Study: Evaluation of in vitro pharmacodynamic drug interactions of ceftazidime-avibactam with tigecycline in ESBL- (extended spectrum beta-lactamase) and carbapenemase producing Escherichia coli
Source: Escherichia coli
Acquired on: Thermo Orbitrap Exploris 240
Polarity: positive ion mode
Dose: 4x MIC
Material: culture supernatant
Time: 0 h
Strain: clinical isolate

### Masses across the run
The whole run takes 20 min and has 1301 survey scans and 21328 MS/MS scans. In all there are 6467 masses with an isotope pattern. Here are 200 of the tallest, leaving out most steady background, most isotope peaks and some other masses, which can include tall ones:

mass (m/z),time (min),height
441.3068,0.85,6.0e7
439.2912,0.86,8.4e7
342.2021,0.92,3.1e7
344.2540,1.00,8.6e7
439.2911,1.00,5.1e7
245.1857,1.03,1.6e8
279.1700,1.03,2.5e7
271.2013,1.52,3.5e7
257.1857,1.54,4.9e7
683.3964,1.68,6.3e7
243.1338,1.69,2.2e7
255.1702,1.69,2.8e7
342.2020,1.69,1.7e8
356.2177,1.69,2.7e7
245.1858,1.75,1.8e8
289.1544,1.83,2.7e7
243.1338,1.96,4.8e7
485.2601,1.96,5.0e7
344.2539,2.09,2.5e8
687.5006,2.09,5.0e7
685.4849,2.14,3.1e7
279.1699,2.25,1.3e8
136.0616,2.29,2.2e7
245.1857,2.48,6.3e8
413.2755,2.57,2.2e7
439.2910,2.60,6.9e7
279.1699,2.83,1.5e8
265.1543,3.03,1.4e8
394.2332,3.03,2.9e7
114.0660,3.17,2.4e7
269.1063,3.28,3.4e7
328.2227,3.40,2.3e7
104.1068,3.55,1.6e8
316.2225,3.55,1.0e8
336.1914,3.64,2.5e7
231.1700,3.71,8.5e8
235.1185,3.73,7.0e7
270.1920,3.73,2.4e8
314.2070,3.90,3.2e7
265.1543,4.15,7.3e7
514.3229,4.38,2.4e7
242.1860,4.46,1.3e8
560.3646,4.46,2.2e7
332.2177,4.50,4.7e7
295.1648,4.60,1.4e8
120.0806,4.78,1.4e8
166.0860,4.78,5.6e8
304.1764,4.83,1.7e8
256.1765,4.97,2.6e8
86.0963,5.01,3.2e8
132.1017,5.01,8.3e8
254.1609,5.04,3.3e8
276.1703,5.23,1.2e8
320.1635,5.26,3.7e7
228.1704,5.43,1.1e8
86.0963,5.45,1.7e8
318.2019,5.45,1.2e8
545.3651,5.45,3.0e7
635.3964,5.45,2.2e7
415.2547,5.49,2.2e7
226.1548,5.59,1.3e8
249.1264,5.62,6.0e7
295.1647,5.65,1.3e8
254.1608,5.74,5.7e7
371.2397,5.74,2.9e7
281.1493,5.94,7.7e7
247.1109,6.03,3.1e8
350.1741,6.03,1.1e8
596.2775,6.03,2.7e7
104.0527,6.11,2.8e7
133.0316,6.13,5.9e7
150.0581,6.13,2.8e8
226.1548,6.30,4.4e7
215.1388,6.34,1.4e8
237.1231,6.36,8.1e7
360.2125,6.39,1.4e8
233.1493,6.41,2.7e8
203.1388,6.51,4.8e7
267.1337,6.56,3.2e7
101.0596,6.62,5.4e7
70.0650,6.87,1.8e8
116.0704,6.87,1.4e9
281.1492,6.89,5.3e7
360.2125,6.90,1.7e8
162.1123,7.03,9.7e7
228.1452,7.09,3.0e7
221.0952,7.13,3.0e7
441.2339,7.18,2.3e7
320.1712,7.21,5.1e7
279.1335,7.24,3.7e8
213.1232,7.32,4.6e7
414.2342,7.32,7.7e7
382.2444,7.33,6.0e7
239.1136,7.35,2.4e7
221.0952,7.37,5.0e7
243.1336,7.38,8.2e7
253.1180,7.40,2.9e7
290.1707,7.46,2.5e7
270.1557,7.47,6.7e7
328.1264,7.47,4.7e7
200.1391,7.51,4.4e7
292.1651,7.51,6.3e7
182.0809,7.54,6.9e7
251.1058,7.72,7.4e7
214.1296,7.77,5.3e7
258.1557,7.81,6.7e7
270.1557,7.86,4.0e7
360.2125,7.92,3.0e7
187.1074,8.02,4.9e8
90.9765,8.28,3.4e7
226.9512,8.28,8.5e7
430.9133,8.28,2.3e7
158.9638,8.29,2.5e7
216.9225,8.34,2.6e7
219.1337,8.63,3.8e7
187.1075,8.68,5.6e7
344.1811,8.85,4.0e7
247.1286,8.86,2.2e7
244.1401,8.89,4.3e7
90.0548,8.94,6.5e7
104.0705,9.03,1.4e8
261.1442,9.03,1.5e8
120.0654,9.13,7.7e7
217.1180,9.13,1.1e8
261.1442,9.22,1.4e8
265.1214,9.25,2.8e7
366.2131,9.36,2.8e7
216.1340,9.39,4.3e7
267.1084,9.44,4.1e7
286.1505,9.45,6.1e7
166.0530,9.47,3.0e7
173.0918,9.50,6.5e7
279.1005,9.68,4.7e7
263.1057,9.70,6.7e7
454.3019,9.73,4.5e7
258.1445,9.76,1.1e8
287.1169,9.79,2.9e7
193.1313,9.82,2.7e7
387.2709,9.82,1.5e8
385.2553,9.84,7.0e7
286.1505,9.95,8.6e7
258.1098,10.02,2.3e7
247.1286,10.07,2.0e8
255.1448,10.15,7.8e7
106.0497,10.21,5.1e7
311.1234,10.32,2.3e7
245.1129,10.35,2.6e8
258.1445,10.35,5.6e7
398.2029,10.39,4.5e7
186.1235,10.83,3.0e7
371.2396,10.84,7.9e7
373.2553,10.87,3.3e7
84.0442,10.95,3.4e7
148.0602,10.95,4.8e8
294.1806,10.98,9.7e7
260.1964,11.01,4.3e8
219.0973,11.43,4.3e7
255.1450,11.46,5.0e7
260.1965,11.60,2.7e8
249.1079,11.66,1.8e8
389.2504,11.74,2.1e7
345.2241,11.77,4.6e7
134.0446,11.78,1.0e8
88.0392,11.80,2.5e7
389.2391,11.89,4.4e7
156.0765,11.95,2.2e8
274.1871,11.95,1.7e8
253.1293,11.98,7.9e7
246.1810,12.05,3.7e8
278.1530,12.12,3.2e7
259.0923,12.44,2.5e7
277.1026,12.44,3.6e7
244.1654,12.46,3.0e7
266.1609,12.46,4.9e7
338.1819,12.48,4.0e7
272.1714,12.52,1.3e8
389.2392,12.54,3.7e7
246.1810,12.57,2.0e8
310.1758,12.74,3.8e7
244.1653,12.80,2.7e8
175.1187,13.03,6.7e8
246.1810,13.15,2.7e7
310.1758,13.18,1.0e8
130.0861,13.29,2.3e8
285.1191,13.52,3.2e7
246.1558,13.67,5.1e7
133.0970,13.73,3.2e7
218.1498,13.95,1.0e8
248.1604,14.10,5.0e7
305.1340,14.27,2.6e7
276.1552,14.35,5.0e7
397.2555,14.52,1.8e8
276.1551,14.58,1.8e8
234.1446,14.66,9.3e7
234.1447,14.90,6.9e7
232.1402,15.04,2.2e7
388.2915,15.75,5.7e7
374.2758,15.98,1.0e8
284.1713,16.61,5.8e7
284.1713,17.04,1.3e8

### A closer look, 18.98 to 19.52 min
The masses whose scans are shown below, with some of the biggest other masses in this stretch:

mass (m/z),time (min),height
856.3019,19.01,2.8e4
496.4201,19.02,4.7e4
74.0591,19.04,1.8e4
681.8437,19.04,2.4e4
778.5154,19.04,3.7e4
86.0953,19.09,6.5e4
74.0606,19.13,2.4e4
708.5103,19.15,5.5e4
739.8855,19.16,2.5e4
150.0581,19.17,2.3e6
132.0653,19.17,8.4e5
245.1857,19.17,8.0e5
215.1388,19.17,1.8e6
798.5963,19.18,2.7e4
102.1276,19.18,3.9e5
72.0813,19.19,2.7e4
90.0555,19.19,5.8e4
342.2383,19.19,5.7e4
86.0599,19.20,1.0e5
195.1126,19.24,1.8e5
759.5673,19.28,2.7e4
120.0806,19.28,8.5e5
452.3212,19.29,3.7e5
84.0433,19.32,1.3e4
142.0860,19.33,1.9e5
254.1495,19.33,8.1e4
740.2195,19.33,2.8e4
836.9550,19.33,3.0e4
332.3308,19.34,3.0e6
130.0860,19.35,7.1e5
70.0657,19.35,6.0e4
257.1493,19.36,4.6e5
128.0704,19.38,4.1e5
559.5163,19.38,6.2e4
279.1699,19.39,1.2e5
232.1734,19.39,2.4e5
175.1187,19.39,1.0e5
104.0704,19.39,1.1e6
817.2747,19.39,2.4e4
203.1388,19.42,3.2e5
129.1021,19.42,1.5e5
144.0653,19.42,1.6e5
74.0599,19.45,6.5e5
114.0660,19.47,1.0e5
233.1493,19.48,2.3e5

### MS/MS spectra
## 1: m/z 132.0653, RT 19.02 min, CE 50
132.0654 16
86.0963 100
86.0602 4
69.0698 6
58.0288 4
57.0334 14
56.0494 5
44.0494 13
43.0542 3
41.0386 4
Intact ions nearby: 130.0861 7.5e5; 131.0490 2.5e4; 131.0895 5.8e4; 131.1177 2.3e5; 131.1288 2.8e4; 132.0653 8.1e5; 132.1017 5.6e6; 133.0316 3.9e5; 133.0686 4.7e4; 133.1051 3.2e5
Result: Composition C5H10NO3+; not identified further. Much of the strong signal is not assigned to this ion. The spectrum may be mixed.

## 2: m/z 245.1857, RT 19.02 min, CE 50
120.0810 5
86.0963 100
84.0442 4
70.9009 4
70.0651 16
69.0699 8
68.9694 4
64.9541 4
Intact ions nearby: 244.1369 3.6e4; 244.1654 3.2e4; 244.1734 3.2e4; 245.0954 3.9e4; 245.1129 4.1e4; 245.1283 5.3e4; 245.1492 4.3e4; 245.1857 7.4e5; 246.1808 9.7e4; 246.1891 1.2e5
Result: [M+H]+ of C12H24N2O3; a weak lead is H-Leu-Ile-OH, CCC(C)C(NC(=O)C(N)CC(C)C)C(=O)O or something close to it. Likely class: Carboxylic acids and derivatives.
Peaks: 69.0699: C5H9+ loss of C7H16N2O3; 70.0651: C4H8N+ loss of C8H17NO3; 84.0442: C4H6NO+ loss of C8H19NO2; 86.0963: C5H12N+ loss of C7H13NO3; 120.0810: C8H10N+

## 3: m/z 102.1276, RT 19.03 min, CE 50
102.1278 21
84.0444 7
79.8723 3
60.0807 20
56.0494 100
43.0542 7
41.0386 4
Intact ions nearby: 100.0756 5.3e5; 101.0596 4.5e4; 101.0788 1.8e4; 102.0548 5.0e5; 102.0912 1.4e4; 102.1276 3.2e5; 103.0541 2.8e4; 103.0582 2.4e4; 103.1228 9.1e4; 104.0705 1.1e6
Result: Ion C6H16N+, likely [M+H]+ of C6H15N; structure open. The spectrum may be mixed.

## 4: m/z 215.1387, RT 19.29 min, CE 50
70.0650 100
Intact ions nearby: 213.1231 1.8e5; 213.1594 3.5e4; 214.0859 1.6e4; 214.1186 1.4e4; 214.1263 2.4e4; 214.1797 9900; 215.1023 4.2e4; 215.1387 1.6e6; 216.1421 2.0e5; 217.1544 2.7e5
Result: Likely H-Pro-Val-OH, CC(C)C(NC(=O)C1CCCN1)C(=O)O or a close isomer (C10H18N2O3, [M+H]+). Likely class: Carboxylic acids and derivatives.
Peaks: 70.0650: C4H8N+ loss of C6H11NO3

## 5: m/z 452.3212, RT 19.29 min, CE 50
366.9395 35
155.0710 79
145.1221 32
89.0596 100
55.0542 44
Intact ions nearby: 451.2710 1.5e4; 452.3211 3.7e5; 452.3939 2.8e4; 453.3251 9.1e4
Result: Likely Bis[2-(2-butoxyethoxy)ethyl] hexandioate, CCCCOCCOCCOC(=O)CCCCC(=O)OCCOCCOCCCC (C22H42O8, [M+NH4]+).
Peaks: 55.0542: C4H7+; 89.0596: C4H9O2+; 145.1221: C8H17O2+; 155.0710: C8H11O3+
Chance of each structure for C22H42O8 [M+NH4]+: Bis[2-(2-butoxyethoxy)ethyl] hexandioate, CCCCOCCOCCOC(=O)CCCCC(=O)OCCOCCOCCCC 83%; other 17%

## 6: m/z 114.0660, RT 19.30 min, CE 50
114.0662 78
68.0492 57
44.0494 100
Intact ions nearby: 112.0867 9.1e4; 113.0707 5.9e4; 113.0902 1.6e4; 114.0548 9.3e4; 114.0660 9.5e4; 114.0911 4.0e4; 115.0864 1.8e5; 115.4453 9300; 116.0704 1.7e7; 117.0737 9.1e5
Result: Tentatively Creatinine, CN1CC(=O)NC1=N (C4H7N3O, [M+H]+). The spectrum may be mixed.
Peaks: 44.0494: C2H6N+ loss of C2H2N2O; 114.0662: precursor
Chance of each structure for C4H7N3O [M+H]+: Creatinine, CN1CC(=O)NC1=N 51%; other 49%

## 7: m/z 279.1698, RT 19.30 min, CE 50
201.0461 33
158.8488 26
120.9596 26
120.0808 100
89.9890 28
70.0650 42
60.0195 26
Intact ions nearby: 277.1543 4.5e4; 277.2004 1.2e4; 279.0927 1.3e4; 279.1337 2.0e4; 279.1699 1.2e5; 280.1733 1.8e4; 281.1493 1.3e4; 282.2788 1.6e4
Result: Ion formula probably C15H23N2O3+.
Peaks: 70.0650: C4H8N+; 120.0808: C8H10N+ loss of C7H13NO3

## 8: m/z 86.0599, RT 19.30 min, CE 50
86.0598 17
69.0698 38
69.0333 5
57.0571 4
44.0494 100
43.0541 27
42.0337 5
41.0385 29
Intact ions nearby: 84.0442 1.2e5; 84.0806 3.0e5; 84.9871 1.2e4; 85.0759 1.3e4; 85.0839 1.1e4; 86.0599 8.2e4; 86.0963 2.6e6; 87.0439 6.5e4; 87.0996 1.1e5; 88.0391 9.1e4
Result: Ion C4H8NO+, likely [M+H]+ of C4H7NO; structure open. The spectrum may be mixed.
Peaks: 41.0385: C3H5+ loss of CH3NO; 42.0337: C2H4N+ loss of C2H4O; 43.0541: C3H7+ loss of HNCO; 44.0494: C2H6N+ loss of C2H2O; 69.0333: C4H5O+ loss of NH3; 86.0598: precursor
Chance of each structure for C4H7NO [M+H]+: pyrrolidin-3-one, O=C1CCNC1 10%; 2-methylazetidin-3-one, CC1NCC1=O 3%; other 87%

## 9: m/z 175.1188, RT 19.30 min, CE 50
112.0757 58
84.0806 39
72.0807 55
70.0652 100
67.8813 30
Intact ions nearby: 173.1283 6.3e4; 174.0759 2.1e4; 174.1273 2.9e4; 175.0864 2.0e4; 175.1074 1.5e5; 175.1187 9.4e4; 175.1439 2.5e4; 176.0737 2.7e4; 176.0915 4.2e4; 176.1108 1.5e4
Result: [M+H]+ of C6H14N4O2; a weak lead is Arginine, NC(N)=NCCCC(N)C(=O)O or something close to it. The spectrum may be mixed.
Peaks: 70.0652: C4H8N+ loss of C2H7N3O2; 72.0807: C4H10N+ loss of C2H5N3O2; 84.0806: C5H10N+ loss of CH5N3O2
Chance of each structure for C6H14N4O2 [M+H]+: Arginine, NC(N)=NCCCC(N)C(=O)O 43%; other 57%

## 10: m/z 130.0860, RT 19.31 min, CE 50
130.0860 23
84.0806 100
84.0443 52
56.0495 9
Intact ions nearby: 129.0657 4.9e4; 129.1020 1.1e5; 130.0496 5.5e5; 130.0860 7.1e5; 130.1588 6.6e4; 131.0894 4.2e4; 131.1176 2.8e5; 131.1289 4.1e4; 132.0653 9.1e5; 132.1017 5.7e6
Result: Tentatively Pipecolic acid, O=C(O)C1CCCCN1 (C6H11NO2, [M+H]+). Likely class: Carboxylic acids and derivatives.
Peaks: 56.0495: C3H6N+ loss of C3H6O2; 84.0443: C4H6NO+ loss of C2H6O; 84.0806: C5H10N+ loss of CH2O2; 130.0860: precursor
Chance of each structure for C6H11NO2 [M+H]+: Pipecolic acid, O=C(O)C1CCCCN1 70%; other 30%

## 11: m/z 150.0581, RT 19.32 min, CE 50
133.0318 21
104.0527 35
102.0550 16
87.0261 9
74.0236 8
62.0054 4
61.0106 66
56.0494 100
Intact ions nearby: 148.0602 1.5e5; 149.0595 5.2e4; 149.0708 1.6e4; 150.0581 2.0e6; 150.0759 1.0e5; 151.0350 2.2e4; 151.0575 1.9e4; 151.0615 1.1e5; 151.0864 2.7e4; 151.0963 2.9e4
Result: Methionine, C5H11NO2S, [M+H]+, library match (level 2). SMILES CSCCC(N)C(=O)O. Class: Carboxylic acids and derivatives.
Peaks: 56.0494: C3H6N+ loss of C2H6O2S; 61.0106: C2H5S+ loss of C3H7NO2; 74.0236: C2H4NO2+ loss of C3H8S; 87.0261: C4H7S+ loss of CH5NO2; 102.0550: C4H8NO2+ loss of CH4S; 104.0527: C4H10NS+ loss of CH2O2; 133.0318: C5H9O2S+ loss of NH3

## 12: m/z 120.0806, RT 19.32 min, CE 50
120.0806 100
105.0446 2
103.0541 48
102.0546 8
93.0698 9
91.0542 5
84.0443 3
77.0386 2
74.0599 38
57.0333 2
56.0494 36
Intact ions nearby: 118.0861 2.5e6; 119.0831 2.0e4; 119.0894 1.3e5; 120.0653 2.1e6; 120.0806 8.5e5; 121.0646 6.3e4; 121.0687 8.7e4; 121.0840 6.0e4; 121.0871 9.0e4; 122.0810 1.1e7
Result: Composition C8H10N+; not identified further. May be an in-source fragment.
Peaks: 56.0494: C3H6N+ loss of C5H4; 77.0386: C6H5+ loss of C2H5N; 91.0542: C7H7+ loss of CH3N; 93.0698: C7H9+ loss of HCN; 103.0541: C8H7+ loss of NH3; 120.0806: precursor

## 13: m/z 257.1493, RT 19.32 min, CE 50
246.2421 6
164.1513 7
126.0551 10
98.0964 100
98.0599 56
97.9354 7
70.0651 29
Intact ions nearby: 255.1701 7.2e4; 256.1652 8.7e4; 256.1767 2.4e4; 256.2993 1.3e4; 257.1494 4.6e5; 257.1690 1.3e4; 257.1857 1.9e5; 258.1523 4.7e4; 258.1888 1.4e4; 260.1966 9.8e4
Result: Ion C12H21N2O4+, likely [M+H]+ of C12H20N2O4; structure open. Likely class: Carboxylic acids and derivatives.
Peaks: 70.0651: C4H8N+ loss of C8H13NO4; 98.0599: C5H8NO+ loss of C7H13NO3; 98.0964: C6H12N+ loss of C6H9NO4; 126.0551: C6H8NO2+ loss of C6H13NO2
Chance of each structure for C12H20N2O4 [M+H]+: CCC(C)C(NC(=O)CN1CCCC1=O)C(=O)O 10%; CC(C)CC(NC(=O)C1CCCN1C=O)C(=O)O (in silico) 6%; CCC(C)C(NC(=O)C1CCCN1C=O)C(=O)O (in silico) 5%; CC(C)CC(NC(=O)CN1CCCC1=O)C(=O)O 3%; other 76%

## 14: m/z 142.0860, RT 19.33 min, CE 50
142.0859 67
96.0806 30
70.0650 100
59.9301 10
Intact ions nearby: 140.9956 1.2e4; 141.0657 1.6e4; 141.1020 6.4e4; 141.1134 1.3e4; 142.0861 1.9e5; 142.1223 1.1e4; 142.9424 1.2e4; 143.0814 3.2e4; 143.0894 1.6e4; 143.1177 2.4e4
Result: Composition C7H12NO2+; not identified further.
Peaks: 70.0650: C4H8N+ loss of C3H4O2; 96.0806: C6H10N+ loss of CH2O2; 142.0859: precursor

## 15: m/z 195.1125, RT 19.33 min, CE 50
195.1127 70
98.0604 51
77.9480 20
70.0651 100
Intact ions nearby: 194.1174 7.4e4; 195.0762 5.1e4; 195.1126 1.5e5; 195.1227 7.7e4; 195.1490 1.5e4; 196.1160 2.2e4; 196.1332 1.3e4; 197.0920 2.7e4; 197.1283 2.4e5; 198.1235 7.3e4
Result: Composition C10H15N2O2+; not identified further.
Peaks: 70.0651: C4H8N+ loss of C6H7NO2; 98.0604: C5H8NO+ loss of C5H7NO; 195.1127: precursor

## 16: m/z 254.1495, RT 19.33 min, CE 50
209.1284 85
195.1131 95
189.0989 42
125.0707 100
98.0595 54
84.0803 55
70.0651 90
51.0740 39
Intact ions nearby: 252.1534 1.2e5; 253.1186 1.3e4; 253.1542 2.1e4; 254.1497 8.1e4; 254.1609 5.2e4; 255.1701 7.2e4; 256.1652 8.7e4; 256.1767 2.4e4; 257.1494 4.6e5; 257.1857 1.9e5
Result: Composition C12H20N3O3+; not identified further. Likely class: Carboxylic acids and derivatives.
Peaks: 70.0651: C4H8N+ loss of C8H12N2O3; 84.0803: C5H10N+ loss of C7H10N2O3; 98.0595: C5H8NO+ loss of C7H12N2O2; 125.0707: C6H9N2O+ loss of C6H11NO2; 195.1131: C10H15N2O2+ loss of C2H5NO; 209.1284: C11H17N2O2+ loss of CH3NO

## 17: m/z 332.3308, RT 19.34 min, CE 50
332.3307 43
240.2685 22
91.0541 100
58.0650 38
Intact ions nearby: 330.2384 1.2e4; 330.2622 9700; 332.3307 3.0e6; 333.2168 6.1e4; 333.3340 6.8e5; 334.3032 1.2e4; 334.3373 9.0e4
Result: Composition C23H42N+; not identified further. Likely class: Benzene and substituted derivatives.
Peaks: 58.0650: C3H8N+; 91.0541: C7H7+; 240.2685: C16H34N+ loss of C7H8; 332.3307: precursor

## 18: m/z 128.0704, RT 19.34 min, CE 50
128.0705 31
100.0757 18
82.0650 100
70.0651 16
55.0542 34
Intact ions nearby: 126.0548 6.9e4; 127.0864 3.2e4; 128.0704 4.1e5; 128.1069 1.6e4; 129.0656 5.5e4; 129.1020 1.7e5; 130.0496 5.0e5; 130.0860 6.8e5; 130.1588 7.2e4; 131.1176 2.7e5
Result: Composition C6H10NO2+; not identified further.
Peaks: 55.0542: C4H7+ loss of C2H3NO2; 70.0651: C4H8N+ loss of C2H2O2; 82.0650: C5H8N+ loss of CH2O2; 100.0757: C5H10NO+ loss of CO; 128.0705: precursor
Chance of each structure: O=C(O)C1=NCCCC1 as [M+H]+ 31%; Isoguvacine, O=C(O)C1=CCNCC1 as [M+H]+ 7%; O=C(O)C1CCC(O)CN1 as [M+H-H2O]+ 4%; 4-Methylene-proline, C=C1CNC(C(=O)O)C1 as [M+H]+ 4%; other 54%

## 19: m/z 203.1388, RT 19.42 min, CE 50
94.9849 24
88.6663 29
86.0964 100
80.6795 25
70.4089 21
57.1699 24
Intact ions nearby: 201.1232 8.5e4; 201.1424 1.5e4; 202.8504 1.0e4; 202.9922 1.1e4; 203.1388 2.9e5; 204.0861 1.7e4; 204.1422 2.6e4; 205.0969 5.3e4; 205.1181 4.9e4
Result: Composition C9H19N2O3+; not identified further. This scan alone may not settle the call. Much of the strong signal is not assigned to this ion.

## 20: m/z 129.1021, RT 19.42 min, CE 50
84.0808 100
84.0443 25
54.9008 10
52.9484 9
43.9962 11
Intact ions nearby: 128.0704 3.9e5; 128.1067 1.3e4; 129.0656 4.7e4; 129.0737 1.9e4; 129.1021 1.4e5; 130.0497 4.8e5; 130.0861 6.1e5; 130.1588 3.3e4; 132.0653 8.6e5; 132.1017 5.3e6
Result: Ion C6H13N2O+, likely [M+H]+ of C6H12N2O; structure open.
Peaks: 84.0443: C4H6NO+ loss of C2H7N; 84.0808: C5H10N+ loss of CH3NO
Chance of each structure for C6H12N2O [M+H]+: NC1CCCCNC1=O 18%; other 82%

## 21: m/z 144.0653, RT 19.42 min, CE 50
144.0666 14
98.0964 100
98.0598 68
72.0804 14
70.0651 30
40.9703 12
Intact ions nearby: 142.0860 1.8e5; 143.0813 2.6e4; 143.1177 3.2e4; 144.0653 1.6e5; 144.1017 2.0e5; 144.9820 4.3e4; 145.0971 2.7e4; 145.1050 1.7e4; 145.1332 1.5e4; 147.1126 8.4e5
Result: Composition C6H10NO3+; not identified further. Likely class: Carboxylic acids and derivatives. The spectrum may be mixed.
Peaks: 70.0651: C4H8N+ loss of C2H2O3; 72.0804: C4H10N+ loss of C2O3; 98.0598: C5H8NO+ loss of CH2O2; 144.0666: precursor

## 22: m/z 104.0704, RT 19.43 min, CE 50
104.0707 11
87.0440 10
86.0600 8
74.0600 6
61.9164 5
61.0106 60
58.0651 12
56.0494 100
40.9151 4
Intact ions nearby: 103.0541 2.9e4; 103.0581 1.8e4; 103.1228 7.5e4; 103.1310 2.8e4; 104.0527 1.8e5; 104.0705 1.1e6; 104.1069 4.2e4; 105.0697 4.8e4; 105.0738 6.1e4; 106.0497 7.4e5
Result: Ion C4H10NO2+, likely [M+H]+ of C4H9NO2; structure open.
Peaks: 56.0494: C3H6N+ loss of CH4O2; 58.0651: C3H8N+ loss of CH2O2; 74.0600: C3H8NO+ loss of CH2O; 86.0600: C4H8NO+ loss of H2O; 87.0440: C4H7O2+ loss of NH3; 104.0707: precursor
Chance of each structure for C4H9NO2 [M+H]+: (3-aminooxetan-3-yl)methanol, NC1(CO)COC1 11%; other 89%

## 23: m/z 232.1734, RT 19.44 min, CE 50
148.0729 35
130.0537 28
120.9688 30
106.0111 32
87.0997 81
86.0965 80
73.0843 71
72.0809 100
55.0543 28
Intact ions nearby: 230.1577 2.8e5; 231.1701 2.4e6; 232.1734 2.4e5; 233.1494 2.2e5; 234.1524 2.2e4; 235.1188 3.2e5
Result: Composition C11H23N2O3+; not identified further. What was isolated is the M+1 isotope of that ion.

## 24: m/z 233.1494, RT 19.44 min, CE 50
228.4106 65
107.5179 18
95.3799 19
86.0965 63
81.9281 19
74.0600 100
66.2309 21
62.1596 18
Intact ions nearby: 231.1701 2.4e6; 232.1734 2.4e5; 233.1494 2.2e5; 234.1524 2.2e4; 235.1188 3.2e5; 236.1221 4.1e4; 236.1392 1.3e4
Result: Ion C10H21N2O4+, likely [M+H]+ of C10H20N2O4; structure open. Likely class: Carboxylic acids and derivatives.
Peaks: 74.0600: C3H8NO+ loss of C7H13NO3; 86.0965: C5H12N+ loss of C5H9NO4
Chance of each structure for C10H20N2O4 [M+H]+: Thr-Ile, CCC(C)C(NC(=O)C(N)C(C)O)C(=O)O 6%; Threonylleucine, CC(C)CC(NC(=O)C(N)C(C)O)C(=O)O 3%; 2-[(3-amino-2-hydroxybutanoyl)amino]-4-methylpentanoic acid, CC(C)CC(NC(=O)C(O)C(C)N)C(=O)O 3%; other 88%

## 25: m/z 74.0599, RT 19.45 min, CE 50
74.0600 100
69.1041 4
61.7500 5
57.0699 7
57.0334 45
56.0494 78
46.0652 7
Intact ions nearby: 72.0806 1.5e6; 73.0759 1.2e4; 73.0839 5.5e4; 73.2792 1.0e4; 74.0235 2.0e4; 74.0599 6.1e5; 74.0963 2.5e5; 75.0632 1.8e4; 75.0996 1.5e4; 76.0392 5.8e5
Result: Ion C3H8NO+, likely [M+H]+ of C3H7NO; structure open.
Peaks: 46.0652: C2H8N+ loss of CO; 56.0494: C3H6N+ loss of H2O; 57.0334: C3H5O+ loss of NH3; 74.0600: precursor
Chance of each structure for C3H7NO [M+H]+: Aminoacetone, CC(=O)CN 39%; Propanamide, CCC(N)=O 9%; 2-aminoprop-2-en-1-ol, C=C(N)CO 3%; other 49%

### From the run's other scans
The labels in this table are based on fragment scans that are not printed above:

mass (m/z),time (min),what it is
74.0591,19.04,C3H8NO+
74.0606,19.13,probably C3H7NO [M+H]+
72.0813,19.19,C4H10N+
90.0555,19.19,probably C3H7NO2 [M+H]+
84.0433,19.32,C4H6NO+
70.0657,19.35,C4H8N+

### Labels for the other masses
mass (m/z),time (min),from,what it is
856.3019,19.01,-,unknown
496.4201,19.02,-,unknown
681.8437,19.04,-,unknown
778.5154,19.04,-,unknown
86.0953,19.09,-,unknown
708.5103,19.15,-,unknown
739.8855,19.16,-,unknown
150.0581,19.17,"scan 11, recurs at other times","putatively Methionine, C5H11NO2S [M+H]+ (perhaps background, or a peak's tail)"
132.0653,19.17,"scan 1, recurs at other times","probably C5H10NO3+ (the spectrum may be mixed) (perhaps background, or a peak's tail)"
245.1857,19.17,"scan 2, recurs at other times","tentatively H-Leu-Ile-OH or an isomer, C12H24N2O3 [M+H]+ (perhaps background, or a peak's tail)"
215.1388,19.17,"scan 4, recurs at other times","likely H-Pro-Val-OH or an isomer, C10H18N2O3 [M+H]+ (perhaps background, or a peak's tail)"
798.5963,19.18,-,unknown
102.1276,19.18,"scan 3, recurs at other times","probably C6H15N [M+H]+ (the spectrum may be mixed) (perhaps background, or a peak's tail)"
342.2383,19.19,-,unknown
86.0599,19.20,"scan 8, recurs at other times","probably C4H7NO [M+H]+ (the spectrum may be mixed) (perhaps background, or a peak's tail)"
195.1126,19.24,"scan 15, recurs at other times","C10H15N2O2+ (perhaps background, or a peak's tail)"
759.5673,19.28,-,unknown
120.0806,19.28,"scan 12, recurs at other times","C8H10N+ (perhaps background, or a peak's tail)"
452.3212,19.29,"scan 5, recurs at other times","likely Bis[2-(2-butoxyethoxy)ethyl] hexandioate, C22H42O8 [M+NH4]+, usually a lab contaminant (perhaps background, or a peak's tail)"
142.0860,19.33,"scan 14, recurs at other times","C7H12NO2+ (perhaps background, or a peak's tail)"
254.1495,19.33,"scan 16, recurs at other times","C12H20N3O3+ (perhaps background, or a peak's tail)"
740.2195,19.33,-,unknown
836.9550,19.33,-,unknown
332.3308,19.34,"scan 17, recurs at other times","C23H42N+ (perhaps background, or a peak's tail)"
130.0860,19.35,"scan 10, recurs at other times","tentatively Pipecolic acid, C6H11NO2 [M+H]+ (perhaps background, or a peak's tail)"
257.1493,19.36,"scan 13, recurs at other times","probably C12H20N2O4 [M+H]+ (perhaps background, or a peak's tail)"
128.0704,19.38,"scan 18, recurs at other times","C6H10NO2+ (perhaps background, or a peak's tail)"
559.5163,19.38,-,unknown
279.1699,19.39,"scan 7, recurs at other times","tentatively C15H23N2O3+ (perhaps background, or a peak's tail)"
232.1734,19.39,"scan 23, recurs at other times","perhaps an isotope peak of C11H23N2O3+ (perhaps background, or a peak's tail)"
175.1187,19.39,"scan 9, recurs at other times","tentatively Arginine or an isomer, C6H14N4O2 [M+H]+ (the spectrum may be mixed) (perhaps background, or a peak's tail)"
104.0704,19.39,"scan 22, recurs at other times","probably C4H9NO2 [M+H]+ (perhaps background, or a peak's tail)"
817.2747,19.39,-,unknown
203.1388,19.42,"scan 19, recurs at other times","probably C9H19N2O3+ (the spectrum may be mixed) (perhaps background, or a peak's tail)"
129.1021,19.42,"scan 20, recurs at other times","probably C6H12N2O [M+H]+ (perhaps background, or a peak's tail)"
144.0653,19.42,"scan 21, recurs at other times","C6H10NO3+ (the spectrum may be mixed) (perhaps background, or a peak's tail)"
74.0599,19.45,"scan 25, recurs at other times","probably C3H7NO [M+H]+ (perhaps background, or a peak's tail)"
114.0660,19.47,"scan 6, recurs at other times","tentatively Creatinine, C4H7N3O [M+H]+ (the spectrum may be mixed) (perhaps background, or a peak's tail)"
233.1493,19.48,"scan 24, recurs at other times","probably C10H20N2O4 [M+H]+ (perhaps background, or a peak's tail)"